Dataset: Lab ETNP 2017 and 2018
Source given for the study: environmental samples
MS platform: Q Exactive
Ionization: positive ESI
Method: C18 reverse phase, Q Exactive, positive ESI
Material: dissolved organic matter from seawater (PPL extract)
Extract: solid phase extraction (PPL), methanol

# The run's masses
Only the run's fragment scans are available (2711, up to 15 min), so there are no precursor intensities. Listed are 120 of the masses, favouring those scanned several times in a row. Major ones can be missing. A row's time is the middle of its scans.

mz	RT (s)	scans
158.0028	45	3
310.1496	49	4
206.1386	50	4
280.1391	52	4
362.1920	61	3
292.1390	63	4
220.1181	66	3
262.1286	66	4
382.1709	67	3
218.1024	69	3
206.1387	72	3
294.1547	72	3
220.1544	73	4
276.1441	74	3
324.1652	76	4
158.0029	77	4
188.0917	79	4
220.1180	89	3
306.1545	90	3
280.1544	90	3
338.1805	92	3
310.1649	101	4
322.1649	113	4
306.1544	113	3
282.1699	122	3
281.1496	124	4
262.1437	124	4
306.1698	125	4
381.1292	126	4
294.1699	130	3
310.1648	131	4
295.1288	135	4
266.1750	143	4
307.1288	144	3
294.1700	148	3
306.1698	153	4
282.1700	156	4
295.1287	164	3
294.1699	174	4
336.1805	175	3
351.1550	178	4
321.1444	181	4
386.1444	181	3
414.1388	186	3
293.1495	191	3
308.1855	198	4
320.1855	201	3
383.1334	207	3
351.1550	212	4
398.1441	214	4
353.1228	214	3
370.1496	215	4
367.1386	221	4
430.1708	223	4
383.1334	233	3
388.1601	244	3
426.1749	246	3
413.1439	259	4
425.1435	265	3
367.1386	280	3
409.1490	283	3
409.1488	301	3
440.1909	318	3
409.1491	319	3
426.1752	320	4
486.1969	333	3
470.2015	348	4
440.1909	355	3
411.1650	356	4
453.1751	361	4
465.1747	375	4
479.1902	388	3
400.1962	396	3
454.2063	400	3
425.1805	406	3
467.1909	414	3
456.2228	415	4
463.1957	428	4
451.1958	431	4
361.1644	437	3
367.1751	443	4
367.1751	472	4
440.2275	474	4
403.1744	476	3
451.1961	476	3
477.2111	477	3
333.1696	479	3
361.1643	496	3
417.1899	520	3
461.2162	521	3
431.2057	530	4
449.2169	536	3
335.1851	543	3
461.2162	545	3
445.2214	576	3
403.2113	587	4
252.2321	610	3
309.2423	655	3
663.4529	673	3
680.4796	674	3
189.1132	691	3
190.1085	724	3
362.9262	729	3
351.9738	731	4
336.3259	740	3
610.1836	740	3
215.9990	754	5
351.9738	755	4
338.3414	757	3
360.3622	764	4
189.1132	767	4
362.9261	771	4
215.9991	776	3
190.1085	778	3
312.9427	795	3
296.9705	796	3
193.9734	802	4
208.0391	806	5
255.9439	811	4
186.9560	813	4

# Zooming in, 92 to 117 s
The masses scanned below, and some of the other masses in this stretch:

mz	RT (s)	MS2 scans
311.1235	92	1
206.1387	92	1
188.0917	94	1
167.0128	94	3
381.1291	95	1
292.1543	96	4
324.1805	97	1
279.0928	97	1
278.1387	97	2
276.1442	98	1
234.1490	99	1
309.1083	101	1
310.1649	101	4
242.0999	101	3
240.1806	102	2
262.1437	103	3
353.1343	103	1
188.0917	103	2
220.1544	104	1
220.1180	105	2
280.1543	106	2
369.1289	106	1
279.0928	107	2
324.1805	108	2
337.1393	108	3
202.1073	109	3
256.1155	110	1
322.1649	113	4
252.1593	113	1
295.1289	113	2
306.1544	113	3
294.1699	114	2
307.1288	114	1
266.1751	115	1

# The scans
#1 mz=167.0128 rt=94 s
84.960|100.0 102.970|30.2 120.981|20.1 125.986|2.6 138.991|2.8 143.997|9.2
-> Reads as inorganic or metal-containing ion.

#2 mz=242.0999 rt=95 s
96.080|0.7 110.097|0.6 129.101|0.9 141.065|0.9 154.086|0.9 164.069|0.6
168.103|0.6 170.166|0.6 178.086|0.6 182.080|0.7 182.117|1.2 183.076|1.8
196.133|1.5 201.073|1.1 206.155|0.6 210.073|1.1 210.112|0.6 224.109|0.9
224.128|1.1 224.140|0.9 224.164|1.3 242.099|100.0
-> Best ion formula, uncertain: C9H17NNaO5+. This scan alone may not settle the call.

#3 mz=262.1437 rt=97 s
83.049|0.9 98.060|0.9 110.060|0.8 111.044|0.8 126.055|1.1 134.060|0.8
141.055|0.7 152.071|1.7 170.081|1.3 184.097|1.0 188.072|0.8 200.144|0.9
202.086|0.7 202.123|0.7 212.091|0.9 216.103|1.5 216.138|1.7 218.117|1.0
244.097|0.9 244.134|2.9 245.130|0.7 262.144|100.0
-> The ion is C15H20NO3+.
Chance of each structure for C15H19NO3 [M+H]+:
0.31 O=C1CC2C(=CCN3C(=O)CC4CCCCC423)CO1
0.05 Ximoprofen, CC(C(=O)O)c1ccc(C2CCCC(=NO)C2)cc1
0.05 Sterostrein N, CC1(C)CC2C(O)(C1)C(=O)c1cnccc1C2(C)O
0.59 not listed
Peak formulas, by exact mass:
83.049 C5H7O+
98.060 C5H8NO+
110.060 C6H8NO+
111.044 C6H7O2+
126.055 C6H8NO2+
134.060 C8H8NO+
141.055 C7H9O3+
152.071 C8H10NO2+
170.081 C8H12NO3+ loss of C7H8
184.097 C9H14NO3+ loss of C6H6
200.144 C14H18N+ loss of CH2O3
202.086 C12H12NO2+ loss of C3H8O
202.123 C13H16NO+ loss of C2H4O2
216.103 C13H14NO2+ loss of C2H6O
216.138 C14H18NO+ loss of CH2O2
218.117 C13H16NO2+ loss of C2H4O
262.144 C15H20NO3+ precursor

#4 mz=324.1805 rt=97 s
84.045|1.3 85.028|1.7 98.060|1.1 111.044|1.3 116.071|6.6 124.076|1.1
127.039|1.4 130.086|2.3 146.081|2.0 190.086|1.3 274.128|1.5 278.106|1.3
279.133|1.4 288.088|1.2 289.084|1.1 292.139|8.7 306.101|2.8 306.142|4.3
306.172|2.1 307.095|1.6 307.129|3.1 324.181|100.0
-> Best ion formula, uncertain: C17H26NO5+. This scan alone may not settle the call.

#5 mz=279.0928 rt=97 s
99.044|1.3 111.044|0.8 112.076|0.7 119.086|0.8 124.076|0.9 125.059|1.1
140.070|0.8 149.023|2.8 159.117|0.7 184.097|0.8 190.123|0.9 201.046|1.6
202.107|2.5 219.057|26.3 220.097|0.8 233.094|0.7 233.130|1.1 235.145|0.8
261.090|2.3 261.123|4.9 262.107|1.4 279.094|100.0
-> Best ion formula, uncertain: C18H16OP+.

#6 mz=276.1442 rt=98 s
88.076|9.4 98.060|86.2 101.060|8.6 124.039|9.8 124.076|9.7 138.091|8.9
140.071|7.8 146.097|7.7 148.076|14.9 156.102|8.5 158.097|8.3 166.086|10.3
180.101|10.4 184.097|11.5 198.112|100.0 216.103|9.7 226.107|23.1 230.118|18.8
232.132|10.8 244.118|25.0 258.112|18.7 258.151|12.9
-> Best ion formula, uncertain: C12H22NO6+.
Peak formulas, by exact mass:
88.076 C4H10NO+
98.060 C5H8NO+
101.060 C5H9O2+
124.039 C6H6NO2+
124.076 C7H10NO+
138.091 C8H12NO+
140.071 C7H10NO2+
146.097 C10H12N+
148.076 C9H10NO+
156.102 C8H14NO2+
158.097 C11H12N+
166.086 C9H12NO2+
180.101 C10H14NO2+
184.097 C9H14NO3+ loss of C3H8O3
198.112 C10H16NO3+ loss of C2H6O3
226.107 C11H16NO4+
244.118 C11H18NO5+ loss of CH4O

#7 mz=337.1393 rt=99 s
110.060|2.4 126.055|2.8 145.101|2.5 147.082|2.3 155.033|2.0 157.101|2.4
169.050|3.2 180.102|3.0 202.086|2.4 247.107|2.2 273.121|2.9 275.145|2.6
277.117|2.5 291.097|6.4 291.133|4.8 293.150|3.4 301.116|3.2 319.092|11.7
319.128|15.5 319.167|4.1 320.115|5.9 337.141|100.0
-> Likely formula C16H20N2O6 ([M+H]+, ion C16H21N2O6+).
Peak formulas, by exact mass:
110.060 C6H8NO+
126.055 C6H8NO2+
145.101 C11H13+
155.033 C7H7O4+
157.101 C12H13+
169.050 C8H9O4+
180.102 C10H14NO2+
202.086 C12H12NO2+
247.107 C13H15N2O3+ loss of C3H6O3
273.121 C12H19NO6+•
291.097 C14H15N2O5+ loss of C2H6O
293.150 C15H21N2O4+ loss of CO2
319.128 C16H19N2O5+ loss of H2O
337.141 C16H21N2O6+ precursor

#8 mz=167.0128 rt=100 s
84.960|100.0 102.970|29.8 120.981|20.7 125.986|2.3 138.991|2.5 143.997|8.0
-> Reads as inorganic or metal-containing ion.

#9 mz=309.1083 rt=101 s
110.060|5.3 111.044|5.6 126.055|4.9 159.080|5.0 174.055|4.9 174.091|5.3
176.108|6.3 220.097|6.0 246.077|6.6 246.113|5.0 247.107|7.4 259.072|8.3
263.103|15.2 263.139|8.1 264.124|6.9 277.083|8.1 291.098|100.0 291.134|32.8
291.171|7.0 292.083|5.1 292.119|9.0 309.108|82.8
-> The ion is C14H17N2O6+.
Peak formulas, by exact mass:
110.060 C6H8NO+
111.044 C6H7O2+
126.055 C6H8NO2+
159.080 C11H11O+
174.055 C10H8NO2+
174.091 C11H12NO+
176.108 C11H14NO+
220.097 C12H14NO3+ loss of C2H3NO3
246.077 C13H12NO4+ loss of CH5NO2
247.107 C13H15N2O3+ loss of CH2O3
259.072 C13H11N2O4+
263.103 C13H15N2O4+ loss of CH2O2
277.083 C13H13N2O5+ loss of CH4O
291.098 C14H15N2O5+ loss of H2O
309.108 C14H17N2O6+ precursor

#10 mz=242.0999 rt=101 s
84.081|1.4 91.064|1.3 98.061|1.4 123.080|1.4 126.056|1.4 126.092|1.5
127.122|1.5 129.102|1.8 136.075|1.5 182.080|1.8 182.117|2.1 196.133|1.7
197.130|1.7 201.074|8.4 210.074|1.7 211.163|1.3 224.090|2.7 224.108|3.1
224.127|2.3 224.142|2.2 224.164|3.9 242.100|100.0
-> Best ion formula, uncertain: C9H17NNaO5+. This scan alone may not settle the call.
Peak formulas, by exact mass:
84.081 C5H10N+
98.061 C5H8NO+
123.080 C8H11O+
126.056 C6H8NO2+
126.092 C7H12NO+
136.075 C8H10NO+
182.080 C9H12NO3+
201.074 C7H14NaO5+ loss of C2H3N
210.074 C8H13NNaO4+ loss of CH4O
224.090 C9H15NNaO4+ loss of H2O
242.100 C9H17NNaO5+ precursor

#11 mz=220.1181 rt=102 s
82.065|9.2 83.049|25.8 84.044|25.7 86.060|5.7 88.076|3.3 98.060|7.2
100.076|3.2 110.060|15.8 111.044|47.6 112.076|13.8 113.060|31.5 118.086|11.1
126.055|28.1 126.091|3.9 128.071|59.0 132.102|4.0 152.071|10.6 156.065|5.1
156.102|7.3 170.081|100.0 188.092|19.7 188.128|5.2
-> Likely formula C9H17NO5 ([M+H]+, ion C9H18NO5+). Class: Organooxygen compounds.
Peak formulas, by exact mass:
82.065 C5H8N+
83.049 C5H7O+
84.044 C4H6NO+
86.060 C4H8NO+
98.060 C5H8NO+
110.060 C6H8NO+
111.044 C6H7O2+
112.076 C6H10NO+
113.060 C6H9O2+
118.086 C5H12NO2+
126.055 C6H8NO2+
128.071 C6H10NO2+ loss of C3H8O3
152.071 C8H10NO2+
156.065 C7H10NO3+
156.102 C8H14NO2+ loss of CH2O2 + H2O
170.081 C8H12NO3+
188.092 C8H14NO4+ loss of CH4O

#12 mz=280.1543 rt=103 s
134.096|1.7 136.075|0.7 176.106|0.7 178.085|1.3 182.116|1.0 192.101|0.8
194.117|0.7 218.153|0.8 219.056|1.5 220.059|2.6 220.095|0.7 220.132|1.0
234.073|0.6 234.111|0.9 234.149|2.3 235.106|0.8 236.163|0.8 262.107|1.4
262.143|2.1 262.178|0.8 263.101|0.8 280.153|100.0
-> Best ion formula, uncertain: C15H22NO4+.

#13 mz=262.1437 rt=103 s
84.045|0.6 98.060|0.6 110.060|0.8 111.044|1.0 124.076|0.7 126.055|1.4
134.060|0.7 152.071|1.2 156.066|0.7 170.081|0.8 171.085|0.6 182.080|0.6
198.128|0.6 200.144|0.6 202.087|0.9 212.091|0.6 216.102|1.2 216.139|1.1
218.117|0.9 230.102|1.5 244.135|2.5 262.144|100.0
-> The ion is C15H20NO3+.
Peak formulas, by exact mass:
84.045 C4H6NO+
98.060 C5H8NO+
110.060 C6H8NO+
111.044 C6H7O2+
124.076 C7H10NO+
126.055 C6H8NO2+
134.060 C8H8NO+
152.071 C8H10NO2+
156.066 C7H10NO3+
170.081 C8H12NO3+ loss of C7H8
182.080 C9H12NO3+ loss of C6H8
198.128 C14H16N+ loss of CH2O2 + H2O
200.144 C14H18N+ loss of CH2O3
202.087 C12H12NO2+ loss of C3H8O
216.102 C13H14NO2+ loss of C2H6O
216.139 C14H18NO+ loss of CH2O2
218.117 C13H16NO2+ loss of C2H4O
262.144 C15H20NO3+ precursor

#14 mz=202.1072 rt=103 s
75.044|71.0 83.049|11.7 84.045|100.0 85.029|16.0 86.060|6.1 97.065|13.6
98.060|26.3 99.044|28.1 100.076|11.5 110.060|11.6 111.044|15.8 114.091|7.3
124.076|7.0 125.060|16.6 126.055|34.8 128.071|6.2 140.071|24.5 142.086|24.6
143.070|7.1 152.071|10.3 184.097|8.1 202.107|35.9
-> The ion is C9H16NO4+.
Peak formulas, by exact mass:
75.044 C3H7O2+
83.049 C5H7O+
84.045 C4H6NO+
85.029 C4H5O2+
86.060 C4H8NO+
97.065 C6H9O+
98.060 C5H8NO+
99.044 C5H7O2+
100.076 C5H10NO+
110.060 C6H8NO+ loss of C3H8O3
111.044 C6H7O2+ loss of C3H9NO2
114.091 C6H12NO+ loss of C3H4O3
124.076 C7H10NO+ loss of C2H6O3
125.060 C7H9O2+ loss of C2H7NO2
126.055 C6H8NO2+ loss of C3H8O2
128.071 C6H10NO2+ loss of C3H6O2
140.071 C7H10NO2+ loss of C2H6O2
142.086 C7H12NO2+ loss of C2H4O2
143.070 C7H11O3+ loss of C2H5NO
152.071 C8H10NO2+
184.097 C9H14NO3+ loss of H2O
202.107 C9H16NO4+ precursor

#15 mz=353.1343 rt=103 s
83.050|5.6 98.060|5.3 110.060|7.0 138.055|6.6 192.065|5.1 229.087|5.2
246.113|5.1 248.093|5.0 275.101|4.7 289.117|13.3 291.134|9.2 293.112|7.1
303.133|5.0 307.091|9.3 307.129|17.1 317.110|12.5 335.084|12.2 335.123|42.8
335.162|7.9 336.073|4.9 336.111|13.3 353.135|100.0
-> Best ion formula, uncertain: C16H21N2O7+.
Peak formulas, by exact mass:
83.050 C5H7O+
98.060 C5H8NO+
110.060 C6H8NO+
138.055 C7H8NO2+
192.065 C10H10NO3+
229.087 C14H13O3+
246.113 C14H16NO3+
248.093 C13H14NO4+
291.134 C15H19N2O4+ loss of CH2O3
293.112 C14H17N2O5+ loss of C2H4O2
307.129 C15H19N2O5+ loss of CH2O2
335.123 C16H19N2O6+ loss of H2O
353.135 C16H21N2O7+ precursor

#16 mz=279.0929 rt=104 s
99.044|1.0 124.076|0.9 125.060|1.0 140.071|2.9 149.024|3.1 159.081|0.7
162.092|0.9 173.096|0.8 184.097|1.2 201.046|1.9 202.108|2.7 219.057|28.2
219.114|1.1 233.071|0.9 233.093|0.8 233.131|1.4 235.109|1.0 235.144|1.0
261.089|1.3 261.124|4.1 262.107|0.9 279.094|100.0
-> Best ion formula, uncertain: C18H16OP+.

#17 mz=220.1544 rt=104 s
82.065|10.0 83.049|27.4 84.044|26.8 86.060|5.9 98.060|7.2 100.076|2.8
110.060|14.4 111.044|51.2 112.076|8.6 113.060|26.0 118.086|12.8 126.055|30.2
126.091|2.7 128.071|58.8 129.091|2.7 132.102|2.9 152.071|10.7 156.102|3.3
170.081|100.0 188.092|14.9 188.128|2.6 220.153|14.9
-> Likely formula C10H21NO4 ([M+H]+, ion C10H22NO4+). Some main peaks are unassigned, so the spectrum may be mixed.

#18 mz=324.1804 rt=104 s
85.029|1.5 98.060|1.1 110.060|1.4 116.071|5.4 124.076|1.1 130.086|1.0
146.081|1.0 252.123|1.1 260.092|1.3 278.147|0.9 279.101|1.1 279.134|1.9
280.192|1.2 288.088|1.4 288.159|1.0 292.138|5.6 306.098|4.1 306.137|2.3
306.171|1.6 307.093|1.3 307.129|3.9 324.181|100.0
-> Best ion formula, uncertain: C17H26NO5+. This scan alone may not settle the call.

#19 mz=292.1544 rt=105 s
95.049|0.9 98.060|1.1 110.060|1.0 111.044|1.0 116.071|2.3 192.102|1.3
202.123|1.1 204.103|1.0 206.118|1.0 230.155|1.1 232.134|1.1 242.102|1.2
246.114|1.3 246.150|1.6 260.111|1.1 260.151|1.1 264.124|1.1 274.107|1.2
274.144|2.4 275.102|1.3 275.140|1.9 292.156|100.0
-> The ion is C16H22NO4+.
Peak formulas, by exact mass:
95.049 C6H7O+
98.060 C5H8NO+
110.060 C6H8NO+
111.044 C6H7O2+
116.071 C5H10NO2+
192.102 C11H14NO2+
202.123 C13H16NO+ loss of C3H6O3
204.103 C12H14NO2+ loss of C4H8O2
206.118 C12H16NO2+ loss of C4H6O2
232.134 C14H18NO2+ loss of C2H4O2
274.144 C16H20NO3+ loss of H2O
292.156 C16H22NO4+ precursor

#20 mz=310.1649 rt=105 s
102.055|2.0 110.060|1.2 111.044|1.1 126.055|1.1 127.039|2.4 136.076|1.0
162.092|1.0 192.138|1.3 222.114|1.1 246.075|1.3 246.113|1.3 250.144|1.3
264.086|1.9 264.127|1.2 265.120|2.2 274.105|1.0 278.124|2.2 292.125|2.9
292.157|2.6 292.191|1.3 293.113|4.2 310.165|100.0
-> Best ion formula, uncertain: C16H24NO5+. This scan alone may not settle the call.

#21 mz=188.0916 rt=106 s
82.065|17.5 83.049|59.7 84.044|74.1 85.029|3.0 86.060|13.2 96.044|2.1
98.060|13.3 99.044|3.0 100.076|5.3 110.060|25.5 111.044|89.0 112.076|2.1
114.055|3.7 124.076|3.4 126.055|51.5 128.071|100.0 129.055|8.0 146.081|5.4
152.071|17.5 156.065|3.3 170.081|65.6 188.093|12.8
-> The ion is C8H14NO4+. Class: Organooxygen compounds. May be an in-source fragment.
Peak formulas, by exact mass:
82.065 C5H8N+
83.049 C5H7O+
84.044 C4H6NO+
86.060 C4H8NO+
98.060 C5H8NO+ loss of C3H6O3
100.076 C5H10NO+ loss of C3H4O3
110.060 C6H8NO+ loss of C2H6O3
111.044 C6H7O2+ loss of C2H7NO2
126.055 C6H8NO2+ loss of C2H6O2
128.071 C6H10NO2+ loss of C2H4O2
129.055 C6H9O3+ loss of C2H5NO
146.081 C6H12NO3+ loss of C2H2O
152.071 C8H10NO2+ loss of 2 H2O
170.081 C8H12NO3+ loss of H2O
188.093 C8H14NO4+ precursor

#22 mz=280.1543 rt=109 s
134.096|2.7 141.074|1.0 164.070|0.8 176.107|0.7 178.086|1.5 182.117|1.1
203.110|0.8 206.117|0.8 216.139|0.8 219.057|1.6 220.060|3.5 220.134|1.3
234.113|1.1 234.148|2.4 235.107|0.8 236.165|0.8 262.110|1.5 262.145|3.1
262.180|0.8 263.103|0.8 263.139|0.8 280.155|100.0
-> Best ion formula, uncertain: C15H22NO4+.
Peak formulas, by exact mass:
134.096 C9H12N+
164.070 C9H10NO2+
176.107 C11H14NO+
178.086 C10H12NO2+
182.117 C10H16NO2+ loss of C5H6O2
220.134 C13H18NO2+ loss of C2H4O2
234.113 C13H16NO3+ loss of C2H6O
234.148 C14H20NO2+ loss of CH2O2
236.165 C14H22NO2+ loss of CO2
280.155 C15H22NO4+ precursor

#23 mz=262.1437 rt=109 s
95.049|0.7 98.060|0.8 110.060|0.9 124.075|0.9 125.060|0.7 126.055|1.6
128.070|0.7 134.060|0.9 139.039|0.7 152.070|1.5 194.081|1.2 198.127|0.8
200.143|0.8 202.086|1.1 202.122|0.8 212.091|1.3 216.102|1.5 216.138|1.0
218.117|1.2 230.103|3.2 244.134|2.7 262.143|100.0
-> The ion is C15H20NO3+.
Peak formulas, by exact mass:
95.049 C6H7O+
98.060 C5H8NO+
110.060 C6H8NO+
124.075 C7H10NO+
125.060 C7H9O2+
126.055 C6H8NO2+
128.070 C6H10NO2+
134.060 C8H8NO+
139.039 C7H7O3+
152.070 C8H10NO2+
194.081 C10H12NO3+ loss of C5H8
198.127 C14H16N+ loss of CH2O2 + H2O
200.143 C14H18N+ loss of CH2O3
202.086 C12H12NO2+ loss of C3H8O
202.122 C13H16NO+ loss of C2H4O2
216.102 C13H14NO2+ loss of C2H6O
216.138 C14H18NO+ loss of CH2O2
218.117 C13H16NO2+ loss of C2H4O
244.134 C15H18NO2+ loss of H2O
262.143 C15H20NO3+ precursor

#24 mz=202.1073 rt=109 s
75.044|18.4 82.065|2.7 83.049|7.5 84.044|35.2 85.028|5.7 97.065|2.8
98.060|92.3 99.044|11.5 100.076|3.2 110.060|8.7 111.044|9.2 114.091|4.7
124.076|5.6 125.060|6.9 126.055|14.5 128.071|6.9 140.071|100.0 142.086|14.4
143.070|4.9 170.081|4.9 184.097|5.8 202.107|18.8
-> The ion is C9H16NO4+.
Peak formulas, by exact mass:
75.044 C3H7O2+
83.049 C5H7O+
84.044 C4H6NO+
85.028 C4H5O2+
98.060 C5H8NO+
99.044 C5H7O2+
110.060 C6H8NO+ loss of C3H8O3
111.044 C6H7O2+ loss of C3H9NO2
114.091 C6H12NO+ loss of C3H4O3
124.076 C7H10NO+ loss of C2H6O3
125.060 C7H9O2+ loss of C2H7NO2
126.055 C6H8NO2+ loss of C3H8O2
128.071 C6H10NO2+ loss of C3H6O2
140.071 C7H10NO2+ loss of C2H6O2
142.086 C7H12NO2+ loss of C2H4O2
143.070 C7H11O3+ loss of C2H5NO
170.081 C8H12NO3+ loss of CH4O
184.097 C9H14NO3+ loss of H2O
202.107 C9H16NO4+ precursor

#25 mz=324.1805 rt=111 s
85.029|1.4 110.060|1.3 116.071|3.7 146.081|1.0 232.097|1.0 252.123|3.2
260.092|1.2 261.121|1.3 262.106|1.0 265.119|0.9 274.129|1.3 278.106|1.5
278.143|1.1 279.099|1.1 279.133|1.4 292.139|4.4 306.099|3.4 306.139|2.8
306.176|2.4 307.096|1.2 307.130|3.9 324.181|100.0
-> Best ion formula, uncertain: C17H26NO5+. This scan alone may not settle the call.

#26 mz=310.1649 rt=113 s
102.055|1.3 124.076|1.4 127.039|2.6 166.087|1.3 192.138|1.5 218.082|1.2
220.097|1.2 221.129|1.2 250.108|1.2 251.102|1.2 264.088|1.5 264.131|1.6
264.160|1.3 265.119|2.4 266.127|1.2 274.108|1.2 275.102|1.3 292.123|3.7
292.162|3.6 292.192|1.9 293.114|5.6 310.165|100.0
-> Best ion formula, uncertain: C16H24NO5+. This scan alone may not settle the call.

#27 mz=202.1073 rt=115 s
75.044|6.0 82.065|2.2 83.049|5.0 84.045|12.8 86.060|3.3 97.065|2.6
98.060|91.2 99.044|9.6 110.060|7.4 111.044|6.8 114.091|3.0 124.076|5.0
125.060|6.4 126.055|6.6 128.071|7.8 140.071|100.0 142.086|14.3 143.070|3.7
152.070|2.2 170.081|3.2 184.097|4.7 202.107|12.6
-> The ion is C9H16NO4+.
Peak formulas, by exact mass:
75.044 C3H7O2+
83.049 C5H7O+
84.045 C4H6NO+
98.060 C5H8NO+
99.044 C5H7O2+
110.060 C6H8NO+ loss of C3H8O3
111.044 C6H7O2+ loss of C3H9NO2
124.076 C7H10NO+ loss of C2H6O3
125.060 C7H9O2+ loss of C2H7NO2
126.055 C6H8NO2+ loss of C3H8O2
128.071 C6H10NO2+ loss of C3H6O2
140.071 C7H10NO2+ loss of C2H6O2
142.086 C7H12NO2+ loss of C2H4O2
184.097 C9H14NO3+ loss of H2O
202.107 C9H16NO4+ precursor

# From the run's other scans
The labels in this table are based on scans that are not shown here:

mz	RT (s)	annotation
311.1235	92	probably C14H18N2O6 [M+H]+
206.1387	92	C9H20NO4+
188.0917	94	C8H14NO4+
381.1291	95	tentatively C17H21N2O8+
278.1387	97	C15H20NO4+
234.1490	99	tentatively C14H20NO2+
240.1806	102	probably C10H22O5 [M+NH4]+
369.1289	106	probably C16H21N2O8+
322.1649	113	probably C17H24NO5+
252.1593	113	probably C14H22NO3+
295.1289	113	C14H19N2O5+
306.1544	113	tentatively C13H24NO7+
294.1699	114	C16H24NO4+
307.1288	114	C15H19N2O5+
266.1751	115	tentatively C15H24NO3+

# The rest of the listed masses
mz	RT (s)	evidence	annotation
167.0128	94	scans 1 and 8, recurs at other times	probably an inorganic or metal-containing ion (perhaps background, or a peak's tail)
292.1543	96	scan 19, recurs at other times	C16H22NO4+ (perhaps background, or a peak's tail)
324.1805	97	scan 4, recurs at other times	tentatively C17H26NO5+ (perhaps background, or a peak's tail)
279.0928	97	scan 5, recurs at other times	tentatively C18H16OP+ (perhaps background, or a peak's tail)
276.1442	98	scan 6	tentatively C12H22NO6+
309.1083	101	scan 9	C14H17N2O6+
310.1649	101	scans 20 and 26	tentatively C16H24NO5+
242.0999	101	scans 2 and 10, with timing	probably [M+Na]+ of the molecule that gives 220.1180 (C9H17NO5)
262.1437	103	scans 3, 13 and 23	C15H20NO3+
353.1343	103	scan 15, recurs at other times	tentatively C16H21N2O7+ (perhaps background, or a peak's tail)
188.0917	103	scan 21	C8H14NO4+
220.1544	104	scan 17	probably C10H21NO4 [M+H]+ (the spectrum may be mixed)
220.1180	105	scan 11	probably C9H17NO5 [M+H]+
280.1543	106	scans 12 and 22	tentatively C15H22NO4+
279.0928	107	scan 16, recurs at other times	tentatively C18H16OP+ (perhaps background, or a peak's tail)
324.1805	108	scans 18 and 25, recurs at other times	tentatively C17H26NO5+ (perhaps background, or a peak's tail)
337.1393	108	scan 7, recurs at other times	probably C16H20N2O6 [M+H]+ (perhaps background, or a peak's tail)
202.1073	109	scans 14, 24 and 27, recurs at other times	C9H16NO4+ (perhaps background, or a peak's tail)
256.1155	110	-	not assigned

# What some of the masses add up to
- At 105 s, 2 masses probably come from one molecule, C9H17NO5: 220.1180 [M+H]+ and 242.0999 [M+Na]+.